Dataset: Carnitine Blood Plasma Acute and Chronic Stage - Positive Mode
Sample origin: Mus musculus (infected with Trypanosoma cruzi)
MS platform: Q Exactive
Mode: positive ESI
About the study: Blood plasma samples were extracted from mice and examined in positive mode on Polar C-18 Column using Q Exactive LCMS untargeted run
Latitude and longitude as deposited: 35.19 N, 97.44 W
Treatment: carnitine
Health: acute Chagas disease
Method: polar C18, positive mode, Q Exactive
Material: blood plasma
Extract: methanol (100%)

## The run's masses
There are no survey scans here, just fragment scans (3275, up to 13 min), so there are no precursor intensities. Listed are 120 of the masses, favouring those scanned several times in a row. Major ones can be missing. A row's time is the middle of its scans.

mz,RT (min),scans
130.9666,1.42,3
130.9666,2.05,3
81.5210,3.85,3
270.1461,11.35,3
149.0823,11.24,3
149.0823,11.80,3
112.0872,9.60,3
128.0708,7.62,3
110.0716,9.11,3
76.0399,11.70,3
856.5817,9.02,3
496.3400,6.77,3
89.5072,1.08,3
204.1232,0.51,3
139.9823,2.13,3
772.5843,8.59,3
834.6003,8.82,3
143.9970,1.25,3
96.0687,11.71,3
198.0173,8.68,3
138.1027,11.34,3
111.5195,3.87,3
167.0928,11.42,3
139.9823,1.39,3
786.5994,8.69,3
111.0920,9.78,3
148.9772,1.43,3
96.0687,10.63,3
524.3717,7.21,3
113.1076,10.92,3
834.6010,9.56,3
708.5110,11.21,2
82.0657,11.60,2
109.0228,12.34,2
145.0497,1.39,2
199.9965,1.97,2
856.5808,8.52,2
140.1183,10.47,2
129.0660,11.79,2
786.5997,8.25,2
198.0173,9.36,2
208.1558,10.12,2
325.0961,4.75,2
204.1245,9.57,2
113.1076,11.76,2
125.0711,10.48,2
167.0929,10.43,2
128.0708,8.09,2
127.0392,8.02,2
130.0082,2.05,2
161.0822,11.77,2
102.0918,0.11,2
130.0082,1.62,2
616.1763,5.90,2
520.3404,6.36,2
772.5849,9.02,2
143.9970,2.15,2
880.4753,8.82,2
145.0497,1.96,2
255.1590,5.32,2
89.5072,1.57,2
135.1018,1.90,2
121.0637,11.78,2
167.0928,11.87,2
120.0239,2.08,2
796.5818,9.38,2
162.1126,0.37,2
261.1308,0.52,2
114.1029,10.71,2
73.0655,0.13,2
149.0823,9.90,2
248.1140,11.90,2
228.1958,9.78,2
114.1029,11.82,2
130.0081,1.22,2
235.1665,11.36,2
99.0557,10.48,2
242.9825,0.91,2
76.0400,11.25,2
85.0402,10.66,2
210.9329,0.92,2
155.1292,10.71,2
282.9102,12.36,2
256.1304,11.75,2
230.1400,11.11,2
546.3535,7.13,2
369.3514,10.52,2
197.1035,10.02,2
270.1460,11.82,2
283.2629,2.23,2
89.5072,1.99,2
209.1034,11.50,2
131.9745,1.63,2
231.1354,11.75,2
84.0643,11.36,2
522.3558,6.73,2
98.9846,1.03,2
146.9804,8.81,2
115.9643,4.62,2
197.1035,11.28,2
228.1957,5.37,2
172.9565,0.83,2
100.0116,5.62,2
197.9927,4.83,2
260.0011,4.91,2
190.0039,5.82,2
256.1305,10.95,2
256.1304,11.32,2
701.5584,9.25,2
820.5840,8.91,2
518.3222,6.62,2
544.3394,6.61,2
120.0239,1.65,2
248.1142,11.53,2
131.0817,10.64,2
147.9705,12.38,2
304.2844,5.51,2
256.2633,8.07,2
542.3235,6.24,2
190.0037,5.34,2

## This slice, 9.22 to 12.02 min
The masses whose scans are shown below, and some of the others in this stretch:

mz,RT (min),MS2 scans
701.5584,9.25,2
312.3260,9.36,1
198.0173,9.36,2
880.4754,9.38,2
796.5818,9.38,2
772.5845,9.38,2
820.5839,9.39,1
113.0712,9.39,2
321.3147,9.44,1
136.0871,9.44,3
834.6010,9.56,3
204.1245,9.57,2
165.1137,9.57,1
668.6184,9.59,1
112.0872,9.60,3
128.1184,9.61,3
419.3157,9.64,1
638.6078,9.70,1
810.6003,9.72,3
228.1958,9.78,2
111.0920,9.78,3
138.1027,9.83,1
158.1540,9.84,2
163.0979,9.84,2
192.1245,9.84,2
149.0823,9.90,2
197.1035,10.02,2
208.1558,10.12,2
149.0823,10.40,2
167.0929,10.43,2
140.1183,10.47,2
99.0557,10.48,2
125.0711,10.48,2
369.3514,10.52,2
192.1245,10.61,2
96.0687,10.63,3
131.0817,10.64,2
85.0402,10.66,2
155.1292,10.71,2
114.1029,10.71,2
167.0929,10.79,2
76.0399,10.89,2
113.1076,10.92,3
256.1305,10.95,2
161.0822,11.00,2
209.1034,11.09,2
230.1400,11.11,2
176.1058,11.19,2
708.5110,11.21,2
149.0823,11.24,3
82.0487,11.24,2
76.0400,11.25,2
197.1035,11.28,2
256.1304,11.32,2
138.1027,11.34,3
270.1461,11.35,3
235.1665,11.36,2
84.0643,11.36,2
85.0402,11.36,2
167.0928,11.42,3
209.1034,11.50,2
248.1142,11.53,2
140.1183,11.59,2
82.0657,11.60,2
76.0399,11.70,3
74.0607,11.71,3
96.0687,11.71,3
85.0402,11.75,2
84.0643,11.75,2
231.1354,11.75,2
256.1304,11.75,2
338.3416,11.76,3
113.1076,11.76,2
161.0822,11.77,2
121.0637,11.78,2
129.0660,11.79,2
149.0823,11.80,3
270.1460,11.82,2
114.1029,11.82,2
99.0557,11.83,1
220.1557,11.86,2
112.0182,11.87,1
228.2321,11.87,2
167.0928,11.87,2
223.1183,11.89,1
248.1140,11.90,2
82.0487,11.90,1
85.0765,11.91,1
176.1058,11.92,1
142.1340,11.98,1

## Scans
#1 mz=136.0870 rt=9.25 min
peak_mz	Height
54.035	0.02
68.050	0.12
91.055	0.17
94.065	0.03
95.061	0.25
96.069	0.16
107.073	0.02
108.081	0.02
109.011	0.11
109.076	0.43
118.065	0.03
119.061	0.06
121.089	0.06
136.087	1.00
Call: Composition C7H10N3+; not identified further. Estimated probability 1.00.
Fragment ions:
  54.035: C3H4N+ (loss of C4H6N2)
  68.050: C4H6N+ (loss of C3H4N2)
  94.065: C6H8N+ (loss of CH2N2)
  95.061: C5H7N2+ (loss of C2H3N)
  109.076: C6H9N2+ (loss of HCN)
  119.061: C7H7N2+ (loss of NH3)
  136.087: C7H10N3+ (precursor)

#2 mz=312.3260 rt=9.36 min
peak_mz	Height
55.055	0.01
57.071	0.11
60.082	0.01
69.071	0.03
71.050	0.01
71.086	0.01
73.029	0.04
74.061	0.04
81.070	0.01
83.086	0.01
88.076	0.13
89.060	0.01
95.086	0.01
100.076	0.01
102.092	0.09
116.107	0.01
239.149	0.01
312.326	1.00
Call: Ion C20H42NO+, likely [M+H]+ of C20H41NO; structure open. Estimated probability 0.96. Class: Fatty Acyls.
Possible structures for C20H41NO [M+H]+ (probability):
  Icosanamide, CCCCCCCCCCCCCCCCCCCC(N)=O 0.33
  other 0.67
Fragment ions:
  55.055: C4H7+
  57.071: C4H9+
  60.082: C3H10N+
  69.071: C5H9+
  71.050: C4H7O+
  71.086: C5H11+
  74.061: C3H8NO+
  81.070: C6H9+
  83.086: C6H11+
  88.076: C4H10NO+
  95.086: C7H11+
  100.076: C5H10NO+
  102.092: C5H12NO+
  116.107: C6H14NO+ (loss of C14H28)
  312.326: C20H42NO+ (precursor)

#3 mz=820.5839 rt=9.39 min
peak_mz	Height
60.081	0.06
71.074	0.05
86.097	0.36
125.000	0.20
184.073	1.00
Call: Ion C47H83NO8P+, likely [M+H]+ of C47H82NO8P; structure open. Estimated probability 0.98. Class: Glycerophospholipids.
Fragment ions:
  60.081: C3H10N+
  86.097: C5H12N+
  125.000: C2H6O4P+
  184.073: C5H15NO4P+

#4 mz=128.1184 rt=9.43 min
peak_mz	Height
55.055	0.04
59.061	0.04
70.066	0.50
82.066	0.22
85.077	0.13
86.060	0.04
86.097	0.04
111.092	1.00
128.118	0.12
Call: Ion C6H14N3+, likely [M+H]+ of C6H13N3; structure open. Estimated probability 0.91.
Possible structures for C6H13N3 [M+H]+ (probability):
  2-(2-methyl-4,5-dihydroimidazol-1-yl)ethanamine, CC1=NCCN1CCN 0.23
  (2-methyl-1,4,5,6-tetrahydropyrimidin-6-yl)methanamine, CC1=NCCC(CN)N1 0.06
  2,6-dimethyl-1,4,5,6-tetrahydropyrimidin-4-amine, CC1=NC(N)CC(C)N1 0.04
  other 0.67
Fragment ions:
  55.055: C4H7+ (loss of C2H7N3)
  59.061: C2H7N2+ (loss of C4H7N)
  70.066: C4H8N+ (loss of C2H6N2)
  82.066: C5H8N+ (loss of CH6N2)
  85.077: C4H9N2+ (loss of C2H5N)
  86.097: C5H12N+ (loss of CH2N2)
  111.092: C6H11N2+ (loss of NH3)
  128.118: C6H14N3+ (precursor)

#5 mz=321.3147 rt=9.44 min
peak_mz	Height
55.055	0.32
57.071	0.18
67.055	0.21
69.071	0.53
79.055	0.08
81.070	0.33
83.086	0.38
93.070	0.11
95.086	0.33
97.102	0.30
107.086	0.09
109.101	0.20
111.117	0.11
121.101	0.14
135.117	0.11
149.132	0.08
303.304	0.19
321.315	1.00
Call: Composition C22H41O+; not identified further. Estimated probability 1.00. Class: Fatty Acyls.
Fragment ions:
  55.055: C4H7+
  57.071: C4H9+
  67.055: C5H7+
  69.071: C5H9+
  79.055: C6H7+
  81.070: C6H9+
  83.086: C6H11+
  93.070: C7H9+
  95.086: C7H11+
  97.102: C7H13+
  107.086: C8H11+
  109.101: C8H13+
  111.117: C8H15+
  121.101: C9H13+
  135.117: C10H15+ (loss of C12H26O)
  303.304: C22H39+ (loss of H2O)
  321.315: C22H41O+ (precursor)

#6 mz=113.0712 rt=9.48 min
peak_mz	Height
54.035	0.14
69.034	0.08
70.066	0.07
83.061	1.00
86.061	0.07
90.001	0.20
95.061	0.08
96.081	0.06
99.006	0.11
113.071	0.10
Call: Ion formula probably C5H9N2O+. Estimated probability 0.66.
Fragment ions:
  54.035: C3H4N+ (loss of C2H5NO)
  69.034: C4H5O+ (loss of CH4N2)
  70.066: C4H8N+ (loss of HNCO)
  83.061: C4H7N2+ (loss of CH2O)
  86.061: C4H8NO+ (loss of HCN)
  95.061: C5H7N2+ (loss of H2O)
  113.071: C5H9N2O+ (precursor)

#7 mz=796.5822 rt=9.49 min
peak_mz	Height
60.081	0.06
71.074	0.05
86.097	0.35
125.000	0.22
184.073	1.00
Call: Ion formula probably C45H83NO8P+.
Fragment ions:
  60.081: C3H10N+
  86.097: C5H12N+
  125.000: C2H6O4P+
  184.073: C5H15NO4P+

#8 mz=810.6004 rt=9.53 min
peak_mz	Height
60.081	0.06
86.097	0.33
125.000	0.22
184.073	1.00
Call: Lipid: PC 38:4 (C46H84NO8P, [M+H]+). Sum composition; the individual chains are not resolved.
Fragment ions:
  60.081: C3H10N+
  86.097: C5H12N+
  125.000: C2H6O4P+
  184.073: C5H15NO4P+

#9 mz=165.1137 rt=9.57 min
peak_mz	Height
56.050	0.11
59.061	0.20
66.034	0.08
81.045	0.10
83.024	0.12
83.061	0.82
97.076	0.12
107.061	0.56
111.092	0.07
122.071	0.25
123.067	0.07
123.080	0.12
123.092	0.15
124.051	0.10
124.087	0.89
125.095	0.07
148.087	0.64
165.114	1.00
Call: Composition C8H13N4+; not identified further. Estimated probability 1.00.
Fragment ions:
  56.050: C3H6N+ (loss of C5H7N3)
  59.061: C2H7N2+ (loss of C6H6N2)
  66.034: C4H4N+ (loss of C4H9N3)
  81.045: C4H5N2+ (loss of C4H8N2)
  83.061: C4H7N2+ (loss of C4H6N2)
  97.076: C5H9N2+ (loss of C3H4N2)
  107.061: C6H7N2+ (loss of C2H6N2)
  111.092: C6H11N2+ (loss of C2H2N2)
  122.071: C6H8N3+ (loss of C2H5N)
  123.067: C5H7N4+ (loss of C3H6)
  123.080: C6H9N3+•
  123.092: C7H11N2+ (loss of CH2N2)
  124.087: C6H10N3+ (loss of C2H3N)
  148.087: C8H10N3+ (loss of NH3)
  165.114: C8H13N4+ (precursor)

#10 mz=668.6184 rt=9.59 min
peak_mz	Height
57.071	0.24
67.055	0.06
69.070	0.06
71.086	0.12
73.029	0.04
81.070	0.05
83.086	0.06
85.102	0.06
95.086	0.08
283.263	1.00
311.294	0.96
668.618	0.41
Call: Ion formula probably C41H82NO5+.
Fragment ions:
  57.071: C4H9+
  67.055: C5H7+
  69.070: C5H9+
  71.086: C5H11+
  73.029: C3H5O2+
  81.070: C6H9+
  83.086: C6H11+
  85.102: C6H13+
  95.086: C7H11+
  283.263: C18H35O2+
  311.294: C20H39O2+
  668.618: C41H82NO5+ (precursor)

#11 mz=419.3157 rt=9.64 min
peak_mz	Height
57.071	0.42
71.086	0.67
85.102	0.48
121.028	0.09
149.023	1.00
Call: Putatively Diisononyl phthalate (C26H42O4, [M+H]+): CC(C)CCCCCCOC(=O)c1ccccc1C(=O)OCCCCCCC(C)C The isomer Maxacalcitol (C=C1C(=CC=C2CCCC3(C)C2CCC3C(C)OCCC(C)(C)O)CC(O)CC1O) fits about as well. Compound class: Benzene and substituted derivatives.
Fragment ions:
  57.071: C4H9+
  71.086: C5H11+
  85.102: C6H13+
  121.028: C7H5O2+
  149.023: C8H5O3+

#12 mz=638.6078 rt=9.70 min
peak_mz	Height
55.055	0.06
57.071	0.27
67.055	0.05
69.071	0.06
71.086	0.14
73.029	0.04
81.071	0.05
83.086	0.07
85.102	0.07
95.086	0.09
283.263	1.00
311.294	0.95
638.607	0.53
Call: Composition C40H80NO4+; not identified further. Estimated probability 0.95.
Fragment ions:
  55.055: C4H7+
  57.071: C4H9+
  67.055: C5H7+
  69.071: C5H9+
  71.086: C5H11+
  73.029: C3H5O2+
  81.071: C6H9+
  83.086: C6H11+
  85.102: C6H13+
  95.086: C7H11+
  283.263: C18H35O2+
  311.294: C20H39O2+
  638.607: C40H80NO4+ (precursor)

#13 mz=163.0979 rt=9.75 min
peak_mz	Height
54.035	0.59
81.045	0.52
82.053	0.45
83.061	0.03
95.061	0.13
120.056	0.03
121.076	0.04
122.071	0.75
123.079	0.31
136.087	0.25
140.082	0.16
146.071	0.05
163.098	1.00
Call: Composition C8H11N4+; not identified further. Estimated probability 1.00.
Fragment ions:
  54.035: C3H4N+ (loss of C5H7N3)
  81.045: C4H5N2+ (loss of C4H6N2)
  83.061: C4H7N2+ (loss of C4H4N2)
  95.061: C5H7N2+ (loss of C3H4N2)
  120.056: C6H6N3+ (loss of C2H5N)
  121.076: C7H9N2+ (loss of CH2N2)
  122.071: C6H8N3+ (loss of C2H3N)
  123.079: C6H9N3+•
  136.087: C7H10N3+ (loss of HCN)
  146.071: C8H8N3+ (loss of NH3)
  163.098: C8H11N4+ (precursor)

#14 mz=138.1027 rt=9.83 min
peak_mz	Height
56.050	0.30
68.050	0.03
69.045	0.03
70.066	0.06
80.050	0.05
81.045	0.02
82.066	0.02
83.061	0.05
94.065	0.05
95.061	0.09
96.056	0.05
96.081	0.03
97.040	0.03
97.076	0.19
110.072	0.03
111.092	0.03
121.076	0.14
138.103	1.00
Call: Composition C7H12N3+; not identified further. Estimated probability 1.00.
Fragment ions:
  56.050: C3H6N+ (loss of C4H6N2)
  68.050: C4H6N+ (loss of C3H6N2)
  69.045: C3H5N2+ (loss of C4H7N)
  70.066: C4H8N+ (loss of C3H4N2)
  80.050: C5H6N+ (loss of C2H6N2)
  81.045: C4H5N2+ (loss of C3H7N)
  82.066: C5H8N+ (loss of C2H4N2)
  83.061: C4H7N2+ (loss of C3H5N)
  94.065: C6H8N+ (loss of CH4N2)
  95.061: C5H7N2+ (loss of C2H5N)
  96.056: C4H6N3+ (loss of C3H6)
  96.081: C6H10N+ (loss of CH2N2)
  97.076: C5H9N2+ (loss of C2H3N)
  110.072: C5H8N3+ (loss of C2H4)
  111.092: C6H11N2+ (loss of HCN)
  121.076: C7H9N2+ (loss of NH3)
  138.103: C7H12N3+ (precursor)

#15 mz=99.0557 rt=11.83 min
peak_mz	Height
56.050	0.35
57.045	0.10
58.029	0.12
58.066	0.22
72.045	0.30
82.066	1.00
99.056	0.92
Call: Ion C4H7N2O+, likely [M+H]+ of C4H6N2O; structure open.

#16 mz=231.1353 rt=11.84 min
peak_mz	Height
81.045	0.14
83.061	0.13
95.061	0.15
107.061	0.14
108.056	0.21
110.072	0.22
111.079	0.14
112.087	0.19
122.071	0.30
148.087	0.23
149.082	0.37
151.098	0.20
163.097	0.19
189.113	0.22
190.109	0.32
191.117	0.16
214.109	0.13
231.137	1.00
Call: Mass differences fit NH3 to 214.109. Tentative formulas, best first: C11H15N6+, score 0.68. If C11H15N6+: peaks explained: 214.109 C11H12N5+, 190.109 C9H12N5+, 189.113 C10H13N4+, 163.097 C8H11N4+, 151.098 C7H11N4+, 149.082 C7H9N4+, 148.087 C8H10N3+, 122.071 C6H8N3+, 112.087 C5H10N3+, 110.072 C5H8N3+, 108.056 C5H6N3+, 107.061 C6H7N2+, 95.061 C5H7N2+, 83.061 C4H7N2+, 81.045 C4H5N2+.

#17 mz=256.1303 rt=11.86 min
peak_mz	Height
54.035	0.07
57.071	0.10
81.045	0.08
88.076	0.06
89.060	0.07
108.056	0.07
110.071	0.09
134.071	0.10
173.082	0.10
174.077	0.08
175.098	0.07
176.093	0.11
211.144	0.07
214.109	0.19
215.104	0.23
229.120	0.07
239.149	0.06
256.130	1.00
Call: Ion formula probably C12H14N7+. A better scan would help confirm this. Estimated probability 0.74.
Fragment ions:
  54.035: C3H4N+
  57.071: C4H9+ (loss of C8H5N7)
  81.045: C4H5N2+ (loss of C8H9N5)
  108.056: C5H6N3+ (loss of C7H8N4)
  110.071: C5H8N3+ (loss of C7H6N4)
  134.071: C7H8N3+ (loss of C5H6N4)
  173.082: C9H9N4+ (loss of C3H5N3)
  175.098: C9H11N4+ (loss of C3H3N3)
  176.093: C8H10N5+ (loss of C4H4N2)
  214.109: C11H12N5+ (loss of CH2N2)
  215.104: C10H11N6+ (loss of C2H3N)
  229.120: C11H13N6+ (loss of HCN)
  256.130: C12H14N7+ (precursor)

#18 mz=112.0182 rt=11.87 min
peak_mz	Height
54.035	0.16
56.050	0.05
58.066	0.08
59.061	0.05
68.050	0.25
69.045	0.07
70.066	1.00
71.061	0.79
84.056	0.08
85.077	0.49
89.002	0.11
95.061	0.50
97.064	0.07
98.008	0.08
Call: No confident match or formula.

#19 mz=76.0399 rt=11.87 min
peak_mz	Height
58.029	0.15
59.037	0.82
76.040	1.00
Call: Ion formula probably C2H6NO2+. Estimated probability 0.67.
Possible structures for C2H5NO2 [M+H]+ (probability):
  N,N-dihydroxyethenamine, C=CN(O)O 0.11
  Glycine, NCC(=O)O 0.08
  Nitroethane, CC[N+](=O)[O-] 0.06
  2-hydroxyacetamide, NC(=O)CO 0.05
  Acetohydroxamic acid, CC(=O)NO 0.04
  other 0.66
Fragment ions:
  58.029: C2H4NO+ (loss of H2O)
  76.040: C2H6NO2+ (precursor)

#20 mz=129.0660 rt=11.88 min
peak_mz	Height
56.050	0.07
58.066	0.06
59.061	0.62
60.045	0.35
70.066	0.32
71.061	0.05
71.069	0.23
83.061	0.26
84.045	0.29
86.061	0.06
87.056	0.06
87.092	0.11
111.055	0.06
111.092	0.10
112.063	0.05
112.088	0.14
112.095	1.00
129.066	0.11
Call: Composition C5H9N2O2+; not identified further. Estimated probability 0.99.
Fragment ions:
  56.050: C3H6N+ (loss of C2H3NO2)
  58.066: C3H8N+ (loss of C2HNO2)
  59.061: C2H7N2+ (loss of C3H2O2)
  60.045: C2H6NO+ (loss of C3H3NO)
  70.066: C4H8N+ (loss of CHNO2)
  71.061: C3H7N2+ (loss of C2H2O2)
  83.061: C4H7N2+ (loss of CH2O2)
  84.045: C4H6NO+ (loss of CH3NO)
  86.061: C4H8NO+ (loss of HNCO)
  87.056: C3H7N2O+ (loss of C2H2O)
  111.055: C5H7N2O+ (loss of H2O)
  129.066: C5H9N2O2+ (precursor)

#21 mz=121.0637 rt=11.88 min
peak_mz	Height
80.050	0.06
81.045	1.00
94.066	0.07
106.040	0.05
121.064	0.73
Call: By mass alone: 81.045 C4H5N2+, 80.050 C5H6N+.

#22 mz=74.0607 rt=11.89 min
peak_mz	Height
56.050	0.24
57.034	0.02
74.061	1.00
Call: Composition C3H8NO+; not identified further. Estimated probability 0.92.
Possible structures for C3H7NO [M+H]+ (probability):
  N-Methylacetamide, CNC(C)=O 0.17
  Acetone oxime, CC(C)=NO 0.07
  3-methylaziridin-2-ol, CC1NC1O 0.04
  Oxazolidine, C1COCN1 0.03
  other 0.69
Fragment ions:
  56.050: C3H6N+ (loss of H2O)
  57.034: C3H5O+ (loss of NH3)
  74.061: C3H8NO+ (precursor)

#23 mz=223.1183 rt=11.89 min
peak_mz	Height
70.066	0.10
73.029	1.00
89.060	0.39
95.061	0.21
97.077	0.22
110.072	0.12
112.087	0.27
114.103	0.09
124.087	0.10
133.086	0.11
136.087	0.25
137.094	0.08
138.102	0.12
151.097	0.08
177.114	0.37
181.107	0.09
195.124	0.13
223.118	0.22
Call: Mass differences fit CO to 195.124, CH2O2 to 177.114. By mass alone: 136.087 C7H10N3+, 124.087 C6H10N3+, 114.103 C5H12N3+, 112.087 C5H10N3+, 97.077 C5H9N2+, 95.061 C5H7N2+, 89.060 C4H9O2+, 73.029 C3H5O2+, 70.066 C4H8N+. Tentative formulas, best first: C10H15N4O2+, score 0.32.

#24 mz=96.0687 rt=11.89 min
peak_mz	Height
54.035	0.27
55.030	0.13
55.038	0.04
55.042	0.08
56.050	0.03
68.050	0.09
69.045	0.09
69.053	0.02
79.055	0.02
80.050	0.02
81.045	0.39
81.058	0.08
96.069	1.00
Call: By mass alone: 81.045 C4H5N2+, 80.050 C5H6N+, 69.045 C3H5N2+, 68.050 C4H6N+, 56.050 C3H6N+, 55.030 C2H3N2+, 54.035 C3H4N+.

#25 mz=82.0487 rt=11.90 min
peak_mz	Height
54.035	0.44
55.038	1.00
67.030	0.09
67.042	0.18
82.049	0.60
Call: Mass differences fit HCN to 55.038.

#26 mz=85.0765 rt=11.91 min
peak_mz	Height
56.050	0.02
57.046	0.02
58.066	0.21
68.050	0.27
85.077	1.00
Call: Ion C4H9N2+, likely [M+H]+ of C4H8N2; structure open. Estimated probability 0.71.
Possible structures for C4H8N2 [M+H]+ (probability):
  4-aminobutanenitrile, N#CCCCN 0.06
  2-methylpropane-1,3-diimine, CC(C=N)C=N 0.04
  other 0.90
Fragment ions:
  56.050: C3H6N+ (loss of CH3N)
  57.046: C2H5N2+ (loss of C2H4)
  58.066: C3H8N+ (loss of HCN)
  68.050: C4H6N+ (loss of NH3)
  85.077: C4H9N2+ (precursor)

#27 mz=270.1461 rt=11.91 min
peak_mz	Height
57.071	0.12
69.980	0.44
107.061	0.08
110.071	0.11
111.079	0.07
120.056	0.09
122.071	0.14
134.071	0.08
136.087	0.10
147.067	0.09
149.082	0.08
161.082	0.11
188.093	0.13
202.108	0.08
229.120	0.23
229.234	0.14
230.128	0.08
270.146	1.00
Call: By mass alone: 136.087 C7H10N3+, 134.071 C7H8N3+, 122.071 C6H8N3+, 120.056 C6H6N3+, 110.071 C5H8N3+, 107.061 C6H7N2+, 57.071 C4H9+.

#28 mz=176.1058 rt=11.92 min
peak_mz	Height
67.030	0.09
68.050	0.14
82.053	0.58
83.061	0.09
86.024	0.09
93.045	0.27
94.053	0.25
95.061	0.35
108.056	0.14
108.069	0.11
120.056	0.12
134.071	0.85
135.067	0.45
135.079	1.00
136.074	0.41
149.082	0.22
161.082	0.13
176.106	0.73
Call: By mass alone: 134.071 C7H8N3+, 120.056 C6H6N3+, 108.056 C5H6N3+, 68.050 C4H6N+.

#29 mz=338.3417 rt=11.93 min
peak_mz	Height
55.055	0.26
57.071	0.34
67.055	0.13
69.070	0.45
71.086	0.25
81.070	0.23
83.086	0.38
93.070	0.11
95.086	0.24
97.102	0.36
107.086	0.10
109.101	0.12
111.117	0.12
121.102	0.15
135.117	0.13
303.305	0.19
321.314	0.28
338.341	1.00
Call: Ion C22H44NO+, likely [M+H]+ of C22H43NO; structure open. Estimated probability 0.92. Class: Fatty Acyls.
Fragment ions:
  55.055: C4H7+
  57.071: C4H9+
  67.055: C5H7+
  69.070: C5H9+
  71.086: C5H11+
  81.070: C6H9+
  83.086: C6H11+
  93.070: C7H9+
  95.086: C7H11+
  97.102: C7H13+
  107.086: C8H11+
  109.101: C8H13+
  111.117: C8H15+
  121.102: C9H13+
  135.117: C10H15+
  303.305: C22H39+ (loss of H2O + NH3)
  338.341: C22H44NO+ (precursor)

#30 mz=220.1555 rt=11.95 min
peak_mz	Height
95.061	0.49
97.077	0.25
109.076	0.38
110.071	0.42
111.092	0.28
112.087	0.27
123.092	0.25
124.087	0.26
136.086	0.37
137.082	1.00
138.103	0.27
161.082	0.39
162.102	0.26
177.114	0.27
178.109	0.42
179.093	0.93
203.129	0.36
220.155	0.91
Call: Mass differences fit NH3 to 203.129, C3H6 to 178.109, C3H9N to 161.082. By mass alone: 162.102 C9H12N3+, 138.103 C7H12N3+, 124.087 C6H10N3+, 123.092 C7H11N2+, 112.087 C5H10N3+, 111.092 C6H11N2+, 110.071 C5H8N3+, 109.076 C6H9N2+, 97.077 C5H9N2+, 95.061 C5H7N2+.

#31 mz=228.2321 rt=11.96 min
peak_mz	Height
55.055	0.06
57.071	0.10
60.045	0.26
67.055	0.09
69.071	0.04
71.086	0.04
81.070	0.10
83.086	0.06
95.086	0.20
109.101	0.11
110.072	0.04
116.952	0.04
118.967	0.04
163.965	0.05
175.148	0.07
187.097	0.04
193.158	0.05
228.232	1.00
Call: Ion C14H30NO+, likely [M+H]+ of C14H29NO; structure open. Estimated probability 0.86.
Possible structures for C14H29NO [M+H]+ (probability):
  Tetradecanamide, CCCCCCCCCCCCCC(N)=O 0.15
  N-dodecylacetamide, CCCCCCCCCCCCNC(C)=O 0.07
  other 0.78
Fragment ions:
  55.055: C4H7+ (loss of C10H23NO)
  57.071: C4H9+ (loss of C10H21NO)
  60.045: C2H6NO+ (loss of C12H24)
  67.055: C5H7+
  69.071: C5H9+ (loss of C9H21NO)
  71.086: C5H11+ (loss of C9H19NO)
  81.070: C6H9+
  83.086: C6H11+ (loss of C8H19NO)
  95.086: C7H11+
  109.101: C8H13+
  228.232: C14H30NO+ (precursor)

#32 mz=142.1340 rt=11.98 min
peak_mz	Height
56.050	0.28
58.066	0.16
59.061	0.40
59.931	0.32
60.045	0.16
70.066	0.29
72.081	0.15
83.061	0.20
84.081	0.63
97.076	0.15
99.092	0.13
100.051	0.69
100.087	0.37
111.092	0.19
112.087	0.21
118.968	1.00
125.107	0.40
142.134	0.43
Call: Composition C7H16N3+; not identified further. Estimated probability 0.96.
Fragment ions:
  56.050: C3H6N+ (loss of C4H10N2)
  58.066: C3H8N+ (loss of C4H8N2)
  59.061: C2H7N2+ (loss of C5H9N)
  70.066: C4H8N+ (loss of C3H8N2)
  72.081: C4H10N+ (loss of C3H6N2)
  83.061: C4H7N2+ (loss of C3H9N)
  84.081: C5H10N+ (loss of C2H6N2)
  97.076: C5H9N2+ (loss of C2H7N)
  99.092: C5H11N2+ (loss of C2H5N)
  100.087: C4H10N3+ (loss of C3H6)
  111.092: C6H11N2+ (loss of CH5N)
  112.087: C5H10N3+ (loss of C2H6)
  125.107: C7H13N2+ (loss of NH3)
  142.134: C7H16N3+ (precursor)

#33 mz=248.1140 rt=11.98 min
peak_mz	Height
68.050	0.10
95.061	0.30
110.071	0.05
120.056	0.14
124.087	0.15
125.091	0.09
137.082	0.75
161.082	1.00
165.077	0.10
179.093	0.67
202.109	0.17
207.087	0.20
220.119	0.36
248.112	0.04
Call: Ion formula probably C11H14N5O2+. Estimated probability 0.61.
Fragment ions:
  68.050: C4H6N+ (loss of C7H8N4O2)
  95.061: C5H7N2+ (loss of C6H7N3O2)
  110.071: C5H8N3+ (loss of C6H6N2O2)
  120.056: C6H6N3+ (loss of C5H8N2O2)
  124.087: C6H10N3+ (loss of C5H4N2O2)
  137.082: C6H9N4+ (loss of C5H5NO2)
  161.082: C8H9N4+ (loss of C3H5NO2)
  165.077: C7H9N4O+ (loss of C4H5NO)
  179.093: C8H11N4O+ (loss of C3H3NO)
  202.109: C10H12N5+ (loss of CH2O2)
  220.119: C10H14N5O+ (loss of CO)

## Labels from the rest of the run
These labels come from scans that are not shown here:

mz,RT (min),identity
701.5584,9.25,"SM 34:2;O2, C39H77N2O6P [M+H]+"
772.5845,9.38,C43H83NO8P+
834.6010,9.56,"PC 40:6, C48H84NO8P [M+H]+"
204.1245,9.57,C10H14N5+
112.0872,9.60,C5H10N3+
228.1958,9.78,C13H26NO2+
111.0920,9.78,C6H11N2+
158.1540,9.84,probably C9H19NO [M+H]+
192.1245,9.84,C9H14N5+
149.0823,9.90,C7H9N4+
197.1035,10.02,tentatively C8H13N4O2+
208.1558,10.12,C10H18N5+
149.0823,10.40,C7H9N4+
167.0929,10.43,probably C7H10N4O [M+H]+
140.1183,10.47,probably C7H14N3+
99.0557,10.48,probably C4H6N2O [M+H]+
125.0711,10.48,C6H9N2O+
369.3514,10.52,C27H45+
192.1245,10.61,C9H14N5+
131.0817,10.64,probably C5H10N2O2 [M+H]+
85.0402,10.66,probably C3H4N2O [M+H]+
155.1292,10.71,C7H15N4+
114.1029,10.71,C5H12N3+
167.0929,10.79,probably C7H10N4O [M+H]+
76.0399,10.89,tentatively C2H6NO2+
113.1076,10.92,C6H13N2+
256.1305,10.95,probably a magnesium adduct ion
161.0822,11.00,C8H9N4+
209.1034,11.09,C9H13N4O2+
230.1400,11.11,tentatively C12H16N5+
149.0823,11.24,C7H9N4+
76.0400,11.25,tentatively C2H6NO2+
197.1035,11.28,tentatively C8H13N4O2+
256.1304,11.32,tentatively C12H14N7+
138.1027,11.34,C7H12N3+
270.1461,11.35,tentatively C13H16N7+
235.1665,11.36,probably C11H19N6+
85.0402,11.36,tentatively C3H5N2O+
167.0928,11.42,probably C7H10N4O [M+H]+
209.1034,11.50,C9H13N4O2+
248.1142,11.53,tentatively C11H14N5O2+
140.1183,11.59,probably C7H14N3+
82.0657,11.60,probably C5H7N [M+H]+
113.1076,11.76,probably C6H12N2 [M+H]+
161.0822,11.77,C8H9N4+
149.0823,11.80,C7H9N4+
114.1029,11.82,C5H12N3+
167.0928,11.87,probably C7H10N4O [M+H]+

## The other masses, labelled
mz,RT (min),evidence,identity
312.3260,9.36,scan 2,probably C20H41NO [M+H]+
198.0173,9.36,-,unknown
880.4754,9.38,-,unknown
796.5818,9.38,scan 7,tentatively C45H83NO8P+
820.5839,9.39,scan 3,probably C47H82NO8P [M+H]+
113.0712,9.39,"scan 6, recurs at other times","tentatively C5H9N2O+ (perhaps background, or a peak's tail)"
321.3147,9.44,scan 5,C22H41O+
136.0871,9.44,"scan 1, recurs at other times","C7H10N3+ (perhaps background, or a peak's tail)"
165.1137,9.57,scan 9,C8H13N4+
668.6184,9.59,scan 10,tentatively C41H82NO5+
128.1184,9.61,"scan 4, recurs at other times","probably C6H13N3 [M+H]+ (perhaps background, or a peak's tail)"
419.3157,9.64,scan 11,"putatively Diisononyl phthalate or an isomer, C26H42O4 [M+H]+, usually a lab contaminant"
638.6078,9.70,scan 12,C40H80NO4+
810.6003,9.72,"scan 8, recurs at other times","PC 38:4, C46H84NO8P [M+H]+ (perhaps background, or a peak's tail)"
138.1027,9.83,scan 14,C7H12N3+
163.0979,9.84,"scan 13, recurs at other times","C8H11N4+ (perhaps background, or a peak's tail)"
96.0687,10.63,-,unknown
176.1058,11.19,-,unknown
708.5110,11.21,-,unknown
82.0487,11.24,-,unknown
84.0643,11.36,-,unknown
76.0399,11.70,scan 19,tentatively C2H6NO2+
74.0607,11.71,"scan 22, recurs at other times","C3H8NO+ (perhaps background, or a peak's tail)"
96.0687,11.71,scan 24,unknown
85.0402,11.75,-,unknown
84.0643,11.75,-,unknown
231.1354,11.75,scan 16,unknown
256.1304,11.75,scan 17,tentatively C12H14N7+
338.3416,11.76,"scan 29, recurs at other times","probably C22H43NO [M+H]+ (perhaps background, or a peak's tail)"
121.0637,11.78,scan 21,unknown
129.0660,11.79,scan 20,C5H9N2O2+
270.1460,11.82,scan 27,unknown
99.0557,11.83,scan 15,probably C4H6N2O [M+H]+
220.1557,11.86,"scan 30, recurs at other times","unknown (perhaps background, or a peak's tail)"
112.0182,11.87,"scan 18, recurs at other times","unknown (perhaps background, or a peak's tail)"
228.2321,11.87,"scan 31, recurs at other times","probably C14H29NO [M+H]+ (perhaps background, or a peak's tail)"
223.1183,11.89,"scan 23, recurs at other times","unknown (perhaps background, or a peak's tail)"
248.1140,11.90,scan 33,tentatively C11H14N5O2+
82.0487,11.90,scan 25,unknown
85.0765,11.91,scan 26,probably C4H8N2 [M+H]+
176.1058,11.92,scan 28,unknown
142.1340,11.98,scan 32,C7H16N3+